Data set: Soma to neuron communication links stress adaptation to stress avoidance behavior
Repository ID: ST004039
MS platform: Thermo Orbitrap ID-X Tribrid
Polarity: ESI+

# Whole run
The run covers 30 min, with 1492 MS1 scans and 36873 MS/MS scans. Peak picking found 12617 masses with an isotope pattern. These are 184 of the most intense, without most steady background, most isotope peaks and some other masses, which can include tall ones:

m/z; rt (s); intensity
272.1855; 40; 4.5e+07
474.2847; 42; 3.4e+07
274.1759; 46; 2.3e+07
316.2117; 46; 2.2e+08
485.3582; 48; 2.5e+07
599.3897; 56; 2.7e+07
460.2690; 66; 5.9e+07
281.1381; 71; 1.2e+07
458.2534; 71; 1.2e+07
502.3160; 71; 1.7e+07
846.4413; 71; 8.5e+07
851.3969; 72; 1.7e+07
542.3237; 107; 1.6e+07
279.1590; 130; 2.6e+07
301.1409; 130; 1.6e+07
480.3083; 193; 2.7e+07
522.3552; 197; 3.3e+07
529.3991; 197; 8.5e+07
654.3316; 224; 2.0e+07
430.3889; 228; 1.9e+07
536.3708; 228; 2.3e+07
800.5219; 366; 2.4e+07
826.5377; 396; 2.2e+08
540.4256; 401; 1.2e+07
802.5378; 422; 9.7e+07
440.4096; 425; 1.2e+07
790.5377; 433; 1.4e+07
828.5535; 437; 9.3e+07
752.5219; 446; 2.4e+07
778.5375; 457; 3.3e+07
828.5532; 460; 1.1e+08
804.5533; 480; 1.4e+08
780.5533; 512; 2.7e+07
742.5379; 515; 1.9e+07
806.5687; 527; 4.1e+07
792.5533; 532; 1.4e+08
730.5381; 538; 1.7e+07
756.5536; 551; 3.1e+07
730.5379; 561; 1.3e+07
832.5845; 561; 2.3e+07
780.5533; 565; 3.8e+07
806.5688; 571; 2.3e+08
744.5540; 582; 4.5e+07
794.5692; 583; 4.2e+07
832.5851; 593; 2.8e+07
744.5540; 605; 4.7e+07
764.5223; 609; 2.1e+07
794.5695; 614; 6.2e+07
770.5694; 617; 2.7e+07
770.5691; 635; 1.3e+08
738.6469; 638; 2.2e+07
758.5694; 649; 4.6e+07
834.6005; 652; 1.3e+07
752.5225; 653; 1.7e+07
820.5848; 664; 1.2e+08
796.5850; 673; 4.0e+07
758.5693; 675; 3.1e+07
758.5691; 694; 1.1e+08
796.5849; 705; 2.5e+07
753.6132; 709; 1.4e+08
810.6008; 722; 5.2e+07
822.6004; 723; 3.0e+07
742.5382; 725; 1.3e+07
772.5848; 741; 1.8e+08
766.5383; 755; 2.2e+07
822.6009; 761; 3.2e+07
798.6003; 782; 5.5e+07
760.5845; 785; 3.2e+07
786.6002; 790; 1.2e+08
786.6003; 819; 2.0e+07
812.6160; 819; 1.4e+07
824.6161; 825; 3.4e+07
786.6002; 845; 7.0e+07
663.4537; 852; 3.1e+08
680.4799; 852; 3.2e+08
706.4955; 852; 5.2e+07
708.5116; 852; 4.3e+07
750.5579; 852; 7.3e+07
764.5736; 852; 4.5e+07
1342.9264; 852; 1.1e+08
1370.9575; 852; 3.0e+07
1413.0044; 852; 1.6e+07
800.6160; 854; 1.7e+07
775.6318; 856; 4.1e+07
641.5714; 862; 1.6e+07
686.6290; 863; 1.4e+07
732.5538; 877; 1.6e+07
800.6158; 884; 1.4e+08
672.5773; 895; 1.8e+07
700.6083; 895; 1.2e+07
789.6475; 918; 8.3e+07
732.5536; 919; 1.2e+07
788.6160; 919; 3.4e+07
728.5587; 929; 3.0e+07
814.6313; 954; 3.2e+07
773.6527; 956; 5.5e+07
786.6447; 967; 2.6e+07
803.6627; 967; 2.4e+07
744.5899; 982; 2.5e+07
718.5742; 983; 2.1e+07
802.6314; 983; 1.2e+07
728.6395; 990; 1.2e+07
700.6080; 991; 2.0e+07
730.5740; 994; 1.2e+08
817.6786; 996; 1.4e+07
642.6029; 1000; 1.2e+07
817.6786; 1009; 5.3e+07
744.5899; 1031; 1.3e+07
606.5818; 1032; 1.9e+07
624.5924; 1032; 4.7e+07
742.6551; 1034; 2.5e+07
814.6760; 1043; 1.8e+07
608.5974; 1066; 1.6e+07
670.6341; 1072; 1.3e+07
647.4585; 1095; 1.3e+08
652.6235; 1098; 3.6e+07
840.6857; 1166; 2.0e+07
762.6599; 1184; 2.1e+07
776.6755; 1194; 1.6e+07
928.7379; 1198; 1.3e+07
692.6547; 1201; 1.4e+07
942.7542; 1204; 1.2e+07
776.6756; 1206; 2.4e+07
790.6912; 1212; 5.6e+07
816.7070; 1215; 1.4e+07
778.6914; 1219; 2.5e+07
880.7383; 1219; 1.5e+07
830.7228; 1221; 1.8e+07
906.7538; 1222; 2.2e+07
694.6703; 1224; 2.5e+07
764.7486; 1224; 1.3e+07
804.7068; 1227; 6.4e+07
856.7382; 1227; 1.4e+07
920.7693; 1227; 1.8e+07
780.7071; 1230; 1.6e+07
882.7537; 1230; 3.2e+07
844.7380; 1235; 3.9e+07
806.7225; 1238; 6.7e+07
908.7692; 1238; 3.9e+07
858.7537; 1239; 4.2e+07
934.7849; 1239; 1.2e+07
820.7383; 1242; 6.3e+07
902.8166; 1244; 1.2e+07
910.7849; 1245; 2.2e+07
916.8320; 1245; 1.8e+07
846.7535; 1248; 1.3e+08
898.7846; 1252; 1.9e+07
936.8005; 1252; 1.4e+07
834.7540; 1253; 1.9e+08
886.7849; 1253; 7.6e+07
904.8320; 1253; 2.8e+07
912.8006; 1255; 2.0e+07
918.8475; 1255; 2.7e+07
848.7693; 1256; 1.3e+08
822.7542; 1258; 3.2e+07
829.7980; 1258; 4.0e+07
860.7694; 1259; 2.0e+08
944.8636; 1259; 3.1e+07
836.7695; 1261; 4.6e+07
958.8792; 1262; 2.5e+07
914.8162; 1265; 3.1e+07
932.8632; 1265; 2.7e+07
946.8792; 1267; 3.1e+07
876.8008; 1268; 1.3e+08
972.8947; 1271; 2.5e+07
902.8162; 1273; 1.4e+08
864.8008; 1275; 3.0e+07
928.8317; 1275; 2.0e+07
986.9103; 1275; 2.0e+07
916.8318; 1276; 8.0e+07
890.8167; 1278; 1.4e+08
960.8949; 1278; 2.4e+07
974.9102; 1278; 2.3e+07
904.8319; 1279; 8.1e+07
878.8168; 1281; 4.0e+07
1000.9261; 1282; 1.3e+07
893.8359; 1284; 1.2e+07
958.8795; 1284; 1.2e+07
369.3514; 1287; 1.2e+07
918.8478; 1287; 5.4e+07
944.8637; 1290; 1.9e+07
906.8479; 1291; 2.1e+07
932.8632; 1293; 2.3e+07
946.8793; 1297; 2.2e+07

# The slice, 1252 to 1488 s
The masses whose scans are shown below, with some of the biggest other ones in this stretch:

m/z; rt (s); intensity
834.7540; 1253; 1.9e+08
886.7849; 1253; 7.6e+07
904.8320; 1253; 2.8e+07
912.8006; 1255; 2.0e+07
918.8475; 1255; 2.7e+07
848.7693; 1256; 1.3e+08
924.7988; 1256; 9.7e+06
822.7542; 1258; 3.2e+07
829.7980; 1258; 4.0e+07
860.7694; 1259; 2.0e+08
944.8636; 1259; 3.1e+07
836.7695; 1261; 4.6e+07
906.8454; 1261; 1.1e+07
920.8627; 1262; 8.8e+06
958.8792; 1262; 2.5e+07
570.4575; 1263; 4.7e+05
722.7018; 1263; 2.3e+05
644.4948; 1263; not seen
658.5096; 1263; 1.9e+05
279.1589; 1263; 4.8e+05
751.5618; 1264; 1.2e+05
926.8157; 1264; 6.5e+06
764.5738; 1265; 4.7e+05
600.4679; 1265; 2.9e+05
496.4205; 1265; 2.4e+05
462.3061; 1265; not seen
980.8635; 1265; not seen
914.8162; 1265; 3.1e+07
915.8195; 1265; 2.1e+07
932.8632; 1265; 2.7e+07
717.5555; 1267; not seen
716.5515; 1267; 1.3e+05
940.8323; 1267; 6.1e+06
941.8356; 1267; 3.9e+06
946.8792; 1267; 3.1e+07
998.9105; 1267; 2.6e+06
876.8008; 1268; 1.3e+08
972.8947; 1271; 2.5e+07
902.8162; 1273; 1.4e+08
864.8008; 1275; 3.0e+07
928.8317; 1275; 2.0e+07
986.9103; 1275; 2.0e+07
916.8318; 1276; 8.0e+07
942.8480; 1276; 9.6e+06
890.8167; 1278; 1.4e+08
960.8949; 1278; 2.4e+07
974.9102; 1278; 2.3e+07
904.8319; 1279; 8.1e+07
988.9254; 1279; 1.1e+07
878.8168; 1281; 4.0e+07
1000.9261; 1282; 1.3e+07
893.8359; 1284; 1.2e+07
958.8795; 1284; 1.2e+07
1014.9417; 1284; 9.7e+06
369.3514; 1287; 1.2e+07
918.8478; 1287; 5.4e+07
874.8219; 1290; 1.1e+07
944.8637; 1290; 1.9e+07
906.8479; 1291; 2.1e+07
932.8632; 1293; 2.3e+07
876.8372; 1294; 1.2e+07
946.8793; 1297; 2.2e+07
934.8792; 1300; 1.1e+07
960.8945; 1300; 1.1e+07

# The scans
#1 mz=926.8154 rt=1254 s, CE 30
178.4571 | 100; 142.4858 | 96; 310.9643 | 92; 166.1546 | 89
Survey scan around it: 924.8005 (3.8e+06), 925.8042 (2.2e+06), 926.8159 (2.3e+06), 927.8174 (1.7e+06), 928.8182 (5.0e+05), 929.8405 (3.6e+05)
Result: Ion formula probably C59H108NO6+. A better scan would help confirm this. Some main peaks are unassigned, so the spectrum may be mixed.

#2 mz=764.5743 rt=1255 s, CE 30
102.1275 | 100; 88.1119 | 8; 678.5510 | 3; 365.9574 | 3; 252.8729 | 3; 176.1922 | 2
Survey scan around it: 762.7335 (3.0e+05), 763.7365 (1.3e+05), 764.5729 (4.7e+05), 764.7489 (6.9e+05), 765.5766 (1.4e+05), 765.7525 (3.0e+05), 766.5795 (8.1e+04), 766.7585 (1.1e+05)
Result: By mass alone: 102.1275 C6H16N+, 88.1119 C5H14N+. No formula scored well. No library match. The spectrum may be mixed.

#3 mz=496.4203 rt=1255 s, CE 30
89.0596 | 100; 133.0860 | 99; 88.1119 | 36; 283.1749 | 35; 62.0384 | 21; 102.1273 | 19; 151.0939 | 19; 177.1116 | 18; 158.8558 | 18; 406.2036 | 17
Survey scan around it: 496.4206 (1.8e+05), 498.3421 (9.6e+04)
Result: Composition C26H58NO7+; not identified further. Estimated probability 0.92.
Fragment ions: m/z 283.1749 C12H27O7+

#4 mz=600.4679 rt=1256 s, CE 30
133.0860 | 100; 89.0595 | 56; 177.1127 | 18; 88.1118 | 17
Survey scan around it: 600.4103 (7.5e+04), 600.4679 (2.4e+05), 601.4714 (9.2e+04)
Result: Likely Polidocanol, CCCCCCCCCCCCOCCOCCOCCOCCOCCOCCOCCOCCOCCO or a close isomer (C30H62O10, [M+NH4]+). Estimated probability 0.81. Likely class: Organooxygen compounds.
Fragment ions: m/z 177.1127 C8H17O4+; m/z 133.0860 C6H13O3+; m/z 89.0595 C4H9O2+

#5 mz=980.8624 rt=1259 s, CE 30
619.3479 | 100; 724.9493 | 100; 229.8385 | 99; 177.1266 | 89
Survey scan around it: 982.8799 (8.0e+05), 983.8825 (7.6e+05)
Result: Ion formula probably C63H114NO6+. A better scan would help confirm this. Some main peaks are unassigned, so the spectrum may be mixed.

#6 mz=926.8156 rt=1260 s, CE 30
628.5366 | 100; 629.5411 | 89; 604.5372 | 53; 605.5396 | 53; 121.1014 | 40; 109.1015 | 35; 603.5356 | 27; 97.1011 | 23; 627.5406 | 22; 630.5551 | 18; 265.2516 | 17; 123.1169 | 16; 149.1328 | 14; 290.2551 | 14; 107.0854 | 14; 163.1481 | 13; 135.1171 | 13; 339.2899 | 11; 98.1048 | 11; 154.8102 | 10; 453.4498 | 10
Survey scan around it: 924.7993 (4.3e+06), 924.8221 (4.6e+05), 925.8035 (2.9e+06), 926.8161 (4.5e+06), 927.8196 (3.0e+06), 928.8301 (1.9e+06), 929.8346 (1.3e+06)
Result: Composition C59H108NO6+; not identified further.

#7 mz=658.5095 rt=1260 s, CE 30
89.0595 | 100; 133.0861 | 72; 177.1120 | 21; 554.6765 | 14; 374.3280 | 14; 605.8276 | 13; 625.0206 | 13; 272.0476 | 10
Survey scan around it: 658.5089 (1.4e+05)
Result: Likely formula C33H68O11 ([M+NH4]+, ion C33H72NO11+). Estimated probability 0.91. Likely class: Organooxygen compounds.
Fragment ions: m/z 177.1120 C8H17O4+; m/z 133.0861 C6H13O3+; m/z 89.0595 C4H9O2+

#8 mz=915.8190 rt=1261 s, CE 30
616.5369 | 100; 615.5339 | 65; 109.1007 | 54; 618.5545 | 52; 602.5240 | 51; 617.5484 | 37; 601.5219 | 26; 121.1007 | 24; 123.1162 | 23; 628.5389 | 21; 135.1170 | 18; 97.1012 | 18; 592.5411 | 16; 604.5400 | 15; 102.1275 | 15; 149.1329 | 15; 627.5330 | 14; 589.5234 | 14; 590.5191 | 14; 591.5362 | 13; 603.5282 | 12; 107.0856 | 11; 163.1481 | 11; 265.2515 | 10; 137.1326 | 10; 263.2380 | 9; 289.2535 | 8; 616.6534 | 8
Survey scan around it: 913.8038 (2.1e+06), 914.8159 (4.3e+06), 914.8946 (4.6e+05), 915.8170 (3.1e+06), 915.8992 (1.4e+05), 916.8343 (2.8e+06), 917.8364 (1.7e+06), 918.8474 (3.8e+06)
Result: Composition C58H108NO6+; not identified further. Estimated probability 0.96. Likely class: Glycerolipids. What was isolated is the M+1 isotope of that ion.

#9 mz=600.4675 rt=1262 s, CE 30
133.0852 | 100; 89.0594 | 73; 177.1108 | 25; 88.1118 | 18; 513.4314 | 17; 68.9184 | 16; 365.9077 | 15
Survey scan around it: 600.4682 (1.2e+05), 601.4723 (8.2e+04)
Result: Likely Polidocanol, CCCCCCCCCCCCOCCOCCOCCOCCOCCOCCOCCOCCOCCO or a close isomer (C30H62O10, [M+NH4]+). Estimated probability 0.80. Likely class: Organooxygen compounds.
Fragment ions: m/z 133.0852 C6H13O3+; m/z 89.0594 C4H9O2+

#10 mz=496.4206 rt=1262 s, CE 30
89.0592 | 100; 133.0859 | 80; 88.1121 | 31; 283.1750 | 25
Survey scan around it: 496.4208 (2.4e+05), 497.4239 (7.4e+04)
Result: Ion formula probably C26H58NO7+. Estimated probability 0.68.
Fragment ions: m/z 283.1750 C12H27O7+

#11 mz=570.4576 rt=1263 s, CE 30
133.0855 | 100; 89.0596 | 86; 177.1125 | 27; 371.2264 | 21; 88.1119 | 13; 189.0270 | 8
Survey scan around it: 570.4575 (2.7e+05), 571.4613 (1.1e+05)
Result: Likely formula C29H60O9 ([M+NH4]+, ion C29H64NO9+). Estimated probability 0.95. Likely class: Organooxygen compounds.
Fragment ions: m/z 371.2264 C16H35O9+; m/z 177.1125 C8H17O4+; m/z 133.0855 C6H13O3+; m/z 89.0596 C4H9O2+
Chance of each structure for C29H60O9 [M+NH4]+: CCCCCCCCCCCC(C)OCCOCCOCCOCCOCCOCCOCCOCCO: 26%; CCCCCCCCCCCCCOCCOCCOCCOCCOCCOCCOCCOCCO: 14%; CCCCCCCCCCC(CC)OCCOCCOCCOCCOCCOCCOCCOCCO (in silico): 4%; CCCCCCC(CCCCCC)OCCOCCOCCOCCOCCOCCOCCOCCO (in silico): 3%; something else: 53%

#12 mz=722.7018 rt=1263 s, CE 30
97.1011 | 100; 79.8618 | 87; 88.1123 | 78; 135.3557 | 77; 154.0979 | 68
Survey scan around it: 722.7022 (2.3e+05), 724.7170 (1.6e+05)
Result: Ion formula probably C46H92NO4+. Estimated probability 0.53.
Fragment ions: m/z 97.1011 C7H13+

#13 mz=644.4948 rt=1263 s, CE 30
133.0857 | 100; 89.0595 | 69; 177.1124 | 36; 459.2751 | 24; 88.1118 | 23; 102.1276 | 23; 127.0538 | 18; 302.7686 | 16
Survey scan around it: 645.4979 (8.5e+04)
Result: Composition C32H70NO11+; not identified further. Estimated probability 0.96. Likely class: Organooxygen compounds.
Fragment ions: m/z 177.1124 C8H17O4+; m/z 133.0857 C6H13O3+; m/z 127.0538 C10H7+; m/z 89.0595 C4H9O2+

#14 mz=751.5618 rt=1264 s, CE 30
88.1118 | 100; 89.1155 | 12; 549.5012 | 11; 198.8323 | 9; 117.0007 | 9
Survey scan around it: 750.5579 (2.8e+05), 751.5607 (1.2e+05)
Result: Ion formula probably C46H75N2O6+. Estimated probability 0.51.
Fragment ions: m/z 549.5012 C39H65O+; m/z 88.1118 C5H14N+

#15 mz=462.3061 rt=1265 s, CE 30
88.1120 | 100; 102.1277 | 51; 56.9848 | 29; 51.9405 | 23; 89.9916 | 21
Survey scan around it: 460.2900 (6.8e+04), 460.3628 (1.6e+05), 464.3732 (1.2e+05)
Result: By mass alone: 102.1277 C6H16N+, 88.1120 C5H14N+. Candidate ion formulas, none certain: C23H44NO8+ 0.28. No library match.

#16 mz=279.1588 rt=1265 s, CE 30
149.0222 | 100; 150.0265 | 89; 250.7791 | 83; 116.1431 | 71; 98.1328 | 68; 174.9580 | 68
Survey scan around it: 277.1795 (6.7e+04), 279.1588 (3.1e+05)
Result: Likely formula C16H22O4 ([M+H]+, ion C16H23O4+). Some main peaks are unassigned, so the spectrum may be mixed.

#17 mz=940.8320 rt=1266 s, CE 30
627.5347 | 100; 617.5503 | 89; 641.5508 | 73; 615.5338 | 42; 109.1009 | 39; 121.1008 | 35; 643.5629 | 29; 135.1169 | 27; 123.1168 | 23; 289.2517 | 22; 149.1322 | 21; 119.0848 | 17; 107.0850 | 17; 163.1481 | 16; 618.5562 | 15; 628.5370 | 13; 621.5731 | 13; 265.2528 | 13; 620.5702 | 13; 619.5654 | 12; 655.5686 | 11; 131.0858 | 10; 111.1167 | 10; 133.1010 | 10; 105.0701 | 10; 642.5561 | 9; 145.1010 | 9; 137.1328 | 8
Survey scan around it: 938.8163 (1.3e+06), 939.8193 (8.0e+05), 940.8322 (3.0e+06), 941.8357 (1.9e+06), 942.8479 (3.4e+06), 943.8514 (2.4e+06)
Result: Likely formula C60H106O6 ([M+NH4]+, ion C60H110NO6+). Estimated probability 0.99. Likely class: Glycerolipids.
Fragment ions: m/z 643.5629 C42H75O4+; m/z 641.5508 C42H73O4+; m/z 627.5347 C41H71O4+; m/z 619.5654 C40H75O4+; m/z 617.5503 C40H73O4+; m/z 615.5338 C40H71O4+; m/z 289.2517 C20H33O+; m/z 265.2528 C18H33O+; m/z 163.1481 C12H19+; m/z 149.1322 C11H17+; m/z 145.1010 C11H13+; m/z 137.1328 C10H17+; m/z 135.1169 C10H15+; m/z 133.1010 C10H13+; m/z 131.0858 C10H11+; m/z 123.1168 C9H15+; m/z 121.1008 C9H13+; m/z 119.0848 C9H11+; m/z 111.1167 C8H15+; m/z 109.1009 C8H13+; m/z 107.0850 C8H11+; m/z 105.0701 C8H9+

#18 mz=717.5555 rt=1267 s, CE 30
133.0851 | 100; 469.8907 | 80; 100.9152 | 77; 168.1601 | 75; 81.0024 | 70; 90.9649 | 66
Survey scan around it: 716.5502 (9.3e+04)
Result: Ion formula probably C36H78NO12+. What was isolated is the M+1 isotope of that ion.

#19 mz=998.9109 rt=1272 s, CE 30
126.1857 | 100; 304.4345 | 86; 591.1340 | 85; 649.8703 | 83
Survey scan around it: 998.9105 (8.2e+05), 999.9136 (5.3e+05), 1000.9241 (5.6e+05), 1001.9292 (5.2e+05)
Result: Ion formula probably C64H120NO6+. A better scan would help confirm this. Some main peaks are unassigned, so the spectrum may be mixed.

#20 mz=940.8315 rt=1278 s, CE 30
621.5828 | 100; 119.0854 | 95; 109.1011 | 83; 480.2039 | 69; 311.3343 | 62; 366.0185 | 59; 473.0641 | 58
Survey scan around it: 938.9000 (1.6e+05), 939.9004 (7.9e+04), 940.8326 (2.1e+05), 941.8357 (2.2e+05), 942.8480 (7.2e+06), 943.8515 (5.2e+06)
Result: Ion formula probably C60H110NO6+. Estimated probability 0.79. Likely class: Glycerolipids.
Fragment ions: m/z 621.5828 C43H75NO+•; m/z 119.0854 C9H11+; m/z 109.1011 C8H13+

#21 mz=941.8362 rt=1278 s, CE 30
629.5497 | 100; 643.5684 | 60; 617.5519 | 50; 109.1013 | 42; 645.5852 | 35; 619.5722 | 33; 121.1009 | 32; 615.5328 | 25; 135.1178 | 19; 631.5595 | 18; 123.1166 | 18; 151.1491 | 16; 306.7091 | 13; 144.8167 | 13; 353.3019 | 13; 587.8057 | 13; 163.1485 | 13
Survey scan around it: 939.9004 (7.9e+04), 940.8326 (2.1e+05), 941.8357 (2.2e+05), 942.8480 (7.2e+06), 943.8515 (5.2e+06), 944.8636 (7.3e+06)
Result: Ion formula probably C60H110NO6+. What was isolated is the M+1 isotope of that ion.

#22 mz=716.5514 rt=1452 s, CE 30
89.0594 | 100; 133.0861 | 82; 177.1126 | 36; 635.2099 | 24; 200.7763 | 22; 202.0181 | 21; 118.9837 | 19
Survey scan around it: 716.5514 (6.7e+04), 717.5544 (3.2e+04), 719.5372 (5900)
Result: Composition C36H78NO12+; not identified further. Estimated probability 0.94. Likely class: Organooxygen compounds.
Fragment ions: m/z 202.0181 C3H8NO9+; m/z 177.1126 C8H17O4+; m/z 133.0861 C6H13O3+; m/z 89.0594 C4H9O2+

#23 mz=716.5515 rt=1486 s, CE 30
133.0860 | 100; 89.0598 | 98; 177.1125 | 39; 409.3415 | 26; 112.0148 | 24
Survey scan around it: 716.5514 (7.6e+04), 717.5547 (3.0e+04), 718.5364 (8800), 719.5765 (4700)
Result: Tentatively CCCCCCCCCCCCCCOCCOCCOCCOCCOCCOCCOCCOCCOCCOCCOCCO or a related isomer (C36H74O12, [M+NH4]+). Estimated probability 0.51.
Fragment ions: m/z 177.1125 C8H17O4+; m/z 133.0860 C6H13O3+; m/z 112.0148 C5H4O3+•; m/z 89.0598 C4H9O2+

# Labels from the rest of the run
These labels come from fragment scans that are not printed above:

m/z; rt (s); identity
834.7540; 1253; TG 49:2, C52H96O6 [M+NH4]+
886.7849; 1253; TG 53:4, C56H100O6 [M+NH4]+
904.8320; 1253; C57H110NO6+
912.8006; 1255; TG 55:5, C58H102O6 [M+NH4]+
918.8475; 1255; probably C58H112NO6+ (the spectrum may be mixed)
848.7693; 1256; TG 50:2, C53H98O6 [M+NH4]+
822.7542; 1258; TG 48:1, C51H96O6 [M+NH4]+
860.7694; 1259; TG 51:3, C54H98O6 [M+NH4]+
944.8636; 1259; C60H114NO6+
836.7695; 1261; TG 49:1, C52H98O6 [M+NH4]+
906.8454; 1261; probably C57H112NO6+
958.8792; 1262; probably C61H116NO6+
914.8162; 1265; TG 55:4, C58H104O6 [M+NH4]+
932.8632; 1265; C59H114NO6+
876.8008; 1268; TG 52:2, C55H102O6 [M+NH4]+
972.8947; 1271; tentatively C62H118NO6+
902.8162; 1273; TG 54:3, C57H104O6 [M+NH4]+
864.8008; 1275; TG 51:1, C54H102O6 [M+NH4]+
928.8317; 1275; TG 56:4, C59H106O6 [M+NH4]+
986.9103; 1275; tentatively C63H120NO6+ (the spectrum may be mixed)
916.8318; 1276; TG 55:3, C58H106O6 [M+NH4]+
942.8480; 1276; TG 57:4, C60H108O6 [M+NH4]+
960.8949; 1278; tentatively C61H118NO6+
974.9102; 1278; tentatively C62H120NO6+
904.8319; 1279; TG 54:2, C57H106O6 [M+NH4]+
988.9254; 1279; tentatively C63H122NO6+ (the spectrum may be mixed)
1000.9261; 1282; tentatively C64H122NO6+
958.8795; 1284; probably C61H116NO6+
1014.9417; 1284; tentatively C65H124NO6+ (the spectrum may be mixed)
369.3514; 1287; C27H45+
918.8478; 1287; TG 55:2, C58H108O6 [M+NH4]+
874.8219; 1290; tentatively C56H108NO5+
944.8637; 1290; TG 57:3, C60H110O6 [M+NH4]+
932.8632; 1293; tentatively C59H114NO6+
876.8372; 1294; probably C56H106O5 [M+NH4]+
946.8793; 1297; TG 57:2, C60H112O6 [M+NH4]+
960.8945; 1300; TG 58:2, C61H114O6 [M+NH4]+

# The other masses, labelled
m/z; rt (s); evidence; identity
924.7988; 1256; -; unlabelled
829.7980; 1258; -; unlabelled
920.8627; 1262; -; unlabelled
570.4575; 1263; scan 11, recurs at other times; probably C29H60O9 [M+NH4]+ (perhaps background, or a peak's tail)
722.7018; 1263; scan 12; tentatively C46H92NO4+
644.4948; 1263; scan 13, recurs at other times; C32H70NO11+ (not in the survey scan, so doubtful) (perhaps background, or a peak's tail)
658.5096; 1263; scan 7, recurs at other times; probably C33H68O11 [M+NH4]+ (perhaps background, or a peak's tail)
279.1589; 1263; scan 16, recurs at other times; probably C16H22O4 [M+H]+ (the spectrum may be mixed) (perhaps background, or a peak's tail)
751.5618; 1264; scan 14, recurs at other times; tentatively C46H75N2O6+ (perhaps background, or a peak's tail)
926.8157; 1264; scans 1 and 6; tentatively C59H108NO6+ (the spectrum may be mixed)
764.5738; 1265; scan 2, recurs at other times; unlabelled (perhaps background, or a peak's tail)
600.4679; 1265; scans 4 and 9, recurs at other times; likely Polidocanol or an isomer, C30H62O10 [M+NH4]+, usually a lab contaminant (perhaps background, or a peak's tail)
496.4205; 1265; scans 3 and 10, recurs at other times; C26H58NO7+ (perhaps background, or a peak's tail)
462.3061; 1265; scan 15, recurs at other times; unlabelled (perhaps background, or a peak's tail)
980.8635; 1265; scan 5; tentatively C63H114NO6+ (the spectrum may be mixed) (not in the survey scan, so doubtful)
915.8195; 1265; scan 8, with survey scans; probably an isotope peak of 914.8162
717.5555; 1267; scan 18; perhaps an isotope peak of C36H78NO12+ (not in the survey scan, so doubtful)
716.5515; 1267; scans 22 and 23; tentatively CCCCCCCCCCCCCCOCCOCCOCCOCCOCCOCCOCCOCCOCCOCCOCCO or an isomer, C36H74O12 [M+NH4]+, usually a lab contaminant
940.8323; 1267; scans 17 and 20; probably C60H106O6 [M+NH4]+
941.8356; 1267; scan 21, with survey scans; probably an isotope peak of 940.8323
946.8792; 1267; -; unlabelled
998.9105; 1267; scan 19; tentatively C64H120NO6+ (the spectrum may be mixed)
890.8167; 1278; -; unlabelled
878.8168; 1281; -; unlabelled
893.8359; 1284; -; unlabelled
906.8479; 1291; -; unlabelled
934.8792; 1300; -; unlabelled